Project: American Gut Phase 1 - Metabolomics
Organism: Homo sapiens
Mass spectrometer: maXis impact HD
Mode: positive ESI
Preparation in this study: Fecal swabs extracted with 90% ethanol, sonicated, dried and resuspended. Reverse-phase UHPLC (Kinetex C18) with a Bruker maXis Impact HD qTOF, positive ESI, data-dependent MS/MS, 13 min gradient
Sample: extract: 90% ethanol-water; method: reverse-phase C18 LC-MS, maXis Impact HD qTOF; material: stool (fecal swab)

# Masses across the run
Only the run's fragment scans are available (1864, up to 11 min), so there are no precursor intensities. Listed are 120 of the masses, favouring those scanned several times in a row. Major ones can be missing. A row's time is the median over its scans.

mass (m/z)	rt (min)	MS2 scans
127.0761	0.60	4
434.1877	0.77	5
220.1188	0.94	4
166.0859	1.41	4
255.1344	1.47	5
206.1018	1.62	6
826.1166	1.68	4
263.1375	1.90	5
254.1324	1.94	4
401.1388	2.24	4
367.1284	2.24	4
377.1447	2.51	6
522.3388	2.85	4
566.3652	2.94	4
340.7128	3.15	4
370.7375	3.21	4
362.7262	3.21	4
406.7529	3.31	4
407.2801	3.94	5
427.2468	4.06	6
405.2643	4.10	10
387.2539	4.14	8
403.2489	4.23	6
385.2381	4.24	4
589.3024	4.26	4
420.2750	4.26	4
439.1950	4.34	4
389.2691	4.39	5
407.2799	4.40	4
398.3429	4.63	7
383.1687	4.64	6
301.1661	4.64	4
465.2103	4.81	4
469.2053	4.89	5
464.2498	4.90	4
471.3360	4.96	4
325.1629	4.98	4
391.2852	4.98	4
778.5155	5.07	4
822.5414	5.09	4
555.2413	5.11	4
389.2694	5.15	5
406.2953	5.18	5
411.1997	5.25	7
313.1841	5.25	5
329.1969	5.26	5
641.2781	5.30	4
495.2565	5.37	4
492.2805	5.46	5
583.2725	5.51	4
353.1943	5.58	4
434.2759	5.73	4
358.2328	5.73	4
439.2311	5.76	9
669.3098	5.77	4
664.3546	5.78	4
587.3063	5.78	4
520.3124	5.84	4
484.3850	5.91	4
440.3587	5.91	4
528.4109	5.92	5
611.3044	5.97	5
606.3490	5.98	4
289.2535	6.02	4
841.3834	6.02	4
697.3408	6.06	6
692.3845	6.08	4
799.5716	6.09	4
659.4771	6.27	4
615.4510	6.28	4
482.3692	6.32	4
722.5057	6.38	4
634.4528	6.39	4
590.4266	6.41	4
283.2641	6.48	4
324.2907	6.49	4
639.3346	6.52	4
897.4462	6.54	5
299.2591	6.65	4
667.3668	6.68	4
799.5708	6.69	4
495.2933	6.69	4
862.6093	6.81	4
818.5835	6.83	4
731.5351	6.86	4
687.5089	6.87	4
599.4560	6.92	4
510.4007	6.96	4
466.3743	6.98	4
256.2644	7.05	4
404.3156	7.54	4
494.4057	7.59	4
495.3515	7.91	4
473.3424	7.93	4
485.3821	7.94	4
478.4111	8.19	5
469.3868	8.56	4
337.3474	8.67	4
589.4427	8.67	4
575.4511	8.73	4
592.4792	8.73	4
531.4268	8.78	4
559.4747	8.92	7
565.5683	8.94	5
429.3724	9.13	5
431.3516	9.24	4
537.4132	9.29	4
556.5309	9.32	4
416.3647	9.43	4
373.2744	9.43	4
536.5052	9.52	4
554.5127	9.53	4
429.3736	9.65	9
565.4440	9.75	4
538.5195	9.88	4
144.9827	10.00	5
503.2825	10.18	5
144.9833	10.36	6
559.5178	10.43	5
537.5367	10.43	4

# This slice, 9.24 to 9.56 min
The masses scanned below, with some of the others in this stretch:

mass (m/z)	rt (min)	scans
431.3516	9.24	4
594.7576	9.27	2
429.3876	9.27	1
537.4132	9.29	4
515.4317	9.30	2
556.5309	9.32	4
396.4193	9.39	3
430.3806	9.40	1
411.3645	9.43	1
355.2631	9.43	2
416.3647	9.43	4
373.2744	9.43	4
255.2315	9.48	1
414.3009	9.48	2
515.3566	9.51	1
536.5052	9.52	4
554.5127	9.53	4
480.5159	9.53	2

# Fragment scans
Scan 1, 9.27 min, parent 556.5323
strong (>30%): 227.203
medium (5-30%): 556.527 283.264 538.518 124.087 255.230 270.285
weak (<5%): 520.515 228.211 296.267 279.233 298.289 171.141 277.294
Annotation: Tentatively the lipid Cer 34:0;O3 (C34H69NO4, [M+H]+).
Peaks:
  m/z 556.527 C34H70NO4+ precursor
  m/z 538.518 C34H68NO3+
  m/z 520.515 C34H66NO2+
  m/z 283.264 C18H35O2+
  m/z 227.203 C14H27O2+

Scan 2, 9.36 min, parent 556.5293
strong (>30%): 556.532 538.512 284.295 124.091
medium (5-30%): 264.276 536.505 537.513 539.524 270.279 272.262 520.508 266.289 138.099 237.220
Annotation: Composition C34H70NO4+; not identified further. A better scan would help confirm this.

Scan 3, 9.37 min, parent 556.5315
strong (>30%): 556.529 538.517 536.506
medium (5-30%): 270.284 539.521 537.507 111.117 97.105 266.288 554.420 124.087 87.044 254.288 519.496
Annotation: Composition C34H70NO4+; not identified further. A better scan would help confirm this.

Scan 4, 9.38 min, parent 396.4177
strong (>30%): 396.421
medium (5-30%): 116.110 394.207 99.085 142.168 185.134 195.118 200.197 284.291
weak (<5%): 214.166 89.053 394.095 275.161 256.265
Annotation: Best ion formula, uncertain: C26H54NO+. A better scan would help confirm this.

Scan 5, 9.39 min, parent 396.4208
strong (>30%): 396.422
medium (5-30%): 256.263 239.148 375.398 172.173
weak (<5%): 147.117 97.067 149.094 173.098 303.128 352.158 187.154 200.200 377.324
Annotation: Best ion formula, uncertain: C26H54NO+.

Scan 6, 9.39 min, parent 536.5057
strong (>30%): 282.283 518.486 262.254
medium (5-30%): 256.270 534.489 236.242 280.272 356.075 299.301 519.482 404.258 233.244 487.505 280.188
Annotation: Likely formula C34H65NO3 ([M+H]+, ion C34H66NO3+).
Peaks:
  m/z 519.482 C34H63O3+
  m/z 282.283 C18H36NO+
  m/z 262.254 C18H32N+

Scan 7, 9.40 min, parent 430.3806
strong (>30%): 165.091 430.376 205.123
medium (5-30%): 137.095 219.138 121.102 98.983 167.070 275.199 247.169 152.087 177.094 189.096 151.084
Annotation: By mass alone: 121.102 C9H13+. Candidate ion formulas, none certain: C27H48N3O+, score 0.12. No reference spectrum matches.

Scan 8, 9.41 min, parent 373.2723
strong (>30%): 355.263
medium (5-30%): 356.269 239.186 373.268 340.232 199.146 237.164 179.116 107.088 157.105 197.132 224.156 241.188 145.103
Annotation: Composition C24H37O3+; not identified further. A better scan would help confirm this.
Peaks:
  m/z 355.263 C24H35O2+
  m/z 197.132 C15H17+
  m/z 145.103 C11H13+

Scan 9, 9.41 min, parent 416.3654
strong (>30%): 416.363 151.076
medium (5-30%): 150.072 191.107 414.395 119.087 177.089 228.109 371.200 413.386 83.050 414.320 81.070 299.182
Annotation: By mass alone: 119.087 C9H11+, 81.070 C6H9+. No confident formula. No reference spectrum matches.

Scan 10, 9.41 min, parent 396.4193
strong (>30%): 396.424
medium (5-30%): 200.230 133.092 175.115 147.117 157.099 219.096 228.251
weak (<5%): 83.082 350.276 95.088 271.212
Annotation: Best ion formula, uncertain: C26H54NO+. A better scan would help confirm this.

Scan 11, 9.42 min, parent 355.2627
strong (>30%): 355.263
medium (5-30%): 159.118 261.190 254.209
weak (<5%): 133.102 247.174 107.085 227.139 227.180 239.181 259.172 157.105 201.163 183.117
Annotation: Best ion formula, uncertain: C24H35O2+.

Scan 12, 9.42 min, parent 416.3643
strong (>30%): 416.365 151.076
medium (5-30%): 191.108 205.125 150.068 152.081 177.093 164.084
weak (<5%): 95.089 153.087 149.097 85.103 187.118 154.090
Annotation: Candidate ion formulas, none certain: C26H46N3O+, score 0.13. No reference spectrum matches.

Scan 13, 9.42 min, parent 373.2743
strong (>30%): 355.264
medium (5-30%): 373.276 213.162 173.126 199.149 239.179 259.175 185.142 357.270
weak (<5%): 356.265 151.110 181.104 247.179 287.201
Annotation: Likely formula C24H36O3 ([M+H]+, ion C24H37O3+). Likely class: Steroids and steroid derivatives.
Peaks:
  m/z 373.276 C24H37O3+ precursor
  m/z 355.264 C24H35O2+
  m/z 287.201 C19H27O2+
  m/z 199.149 C15H19+

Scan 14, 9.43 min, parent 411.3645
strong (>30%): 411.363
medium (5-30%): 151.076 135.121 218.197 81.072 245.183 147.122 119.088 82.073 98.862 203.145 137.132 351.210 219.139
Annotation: Composition C29H47O+; not identified further. A better scan would help confirm this.

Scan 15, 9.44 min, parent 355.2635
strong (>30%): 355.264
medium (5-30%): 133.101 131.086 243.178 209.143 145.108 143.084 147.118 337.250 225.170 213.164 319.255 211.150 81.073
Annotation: Composition C24H35O2+; not identified further.

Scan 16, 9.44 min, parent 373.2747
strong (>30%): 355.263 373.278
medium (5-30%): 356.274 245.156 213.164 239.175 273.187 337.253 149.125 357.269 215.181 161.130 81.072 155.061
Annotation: Likely formula C24H36O3 ([M+H]+, ion C24H37O3+). Likely class: Steroids and steroid derivatives.
Peaks:
  m/z 373.278 C24H37O3+ precursor
  m/z 356.274 C24H36O2+•
  m/z 355.263 C24H35O2+
  m/z 337.253 C24H33O+
  m/z 273.187 C18H25O2+
  m/z 245.156 C16H21O2+
  m/z 215.181 C16H23+
  m/z 213.164 C16H21+

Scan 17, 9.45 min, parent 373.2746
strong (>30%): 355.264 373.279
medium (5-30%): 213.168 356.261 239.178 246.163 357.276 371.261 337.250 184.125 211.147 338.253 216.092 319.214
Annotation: Composition C24H37O3+; not identified further.

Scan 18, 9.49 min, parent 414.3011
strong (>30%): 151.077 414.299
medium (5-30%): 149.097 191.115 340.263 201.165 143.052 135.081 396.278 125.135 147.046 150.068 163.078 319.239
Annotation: Best ion formula, uncertain: C26H40NO3+.
Peaks:
  m/z 414.299 C26H40NO3+ precursor
  m/z 340.263 C23H34NO+
  m/z 201.165 C15H21+
  m/z 151.077 C9H11O2+
  m/z 149.097 C10H13O+
  m/z 147.046 C9H7O2+
  m/z 135.081 C9H11O+
Chance of each structure for C26H39NO3 [M+H]+:
  COc1ccc(CNCCC(CCC(C)C)c2ccc(OC(C)C)cc2)cc1OC 0.21
  none of these 0.79

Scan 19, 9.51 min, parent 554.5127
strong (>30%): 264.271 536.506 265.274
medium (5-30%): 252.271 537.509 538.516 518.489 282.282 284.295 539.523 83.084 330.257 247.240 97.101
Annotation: Likely formula C34H67NO4 ([M+H]+, ion C34H68NO4+). A better scan would help confirm this.
Peaks:
  m/z 536.506 C34H66NO3+
  m/z 284.295 C18H38NO+
  m/z 282.282 C18H36NO+
  m/z 264.271 C18H34N+
  m/z 252.271 C17H34N+
  m/z 97.101 C7H13+

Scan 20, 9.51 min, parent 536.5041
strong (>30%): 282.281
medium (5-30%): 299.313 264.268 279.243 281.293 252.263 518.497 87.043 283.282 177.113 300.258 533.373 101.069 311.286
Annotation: Appears at about the same time as scan 19, and together they fit one molecule, C34H67NO4, as [M+H]+ there and [M+H-H2O]+ here. So this ion is probably C34H66NO3+.
Peaks:
  m/z 518.497 C34H64NO2+
  m/z 282.281 C18H36NO+
  m/z 264.268 C18H34N+

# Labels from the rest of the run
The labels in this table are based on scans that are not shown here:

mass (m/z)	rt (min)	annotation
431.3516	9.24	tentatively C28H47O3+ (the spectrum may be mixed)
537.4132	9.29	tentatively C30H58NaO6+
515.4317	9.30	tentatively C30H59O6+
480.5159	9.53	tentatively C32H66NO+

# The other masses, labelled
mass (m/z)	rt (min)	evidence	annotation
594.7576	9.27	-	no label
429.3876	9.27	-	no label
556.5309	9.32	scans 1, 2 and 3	tentatively Cer 34:0;O3, C34H69NO4 [M+H]+
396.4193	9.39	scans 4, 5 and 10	tentatively C26H54NO+
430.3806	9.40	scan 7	no label
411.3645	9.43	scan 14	probably C29H47O+
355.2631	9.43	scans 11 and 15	tentatively C24H35O2+
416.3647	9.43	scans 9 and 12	no label
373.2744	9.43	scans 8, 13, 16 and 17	probably C24H36O3 [M+H]+
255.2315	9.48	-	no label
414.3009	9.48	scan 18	tentatively C26H40NO3+
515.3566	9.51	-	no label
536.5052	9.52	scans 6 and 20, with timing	probably [M+H-H2O]+ of the molecule that gives 554.5127 (C34H67NO4)
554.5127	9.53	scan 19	probably C34H67NO4 [M+H]+

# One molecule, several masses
- At 9.53 min, 2 masses probably come from one molecule, C34H67NO4: 554.5127 [M+H]+ and 536.5052 [M+H-H2O]+.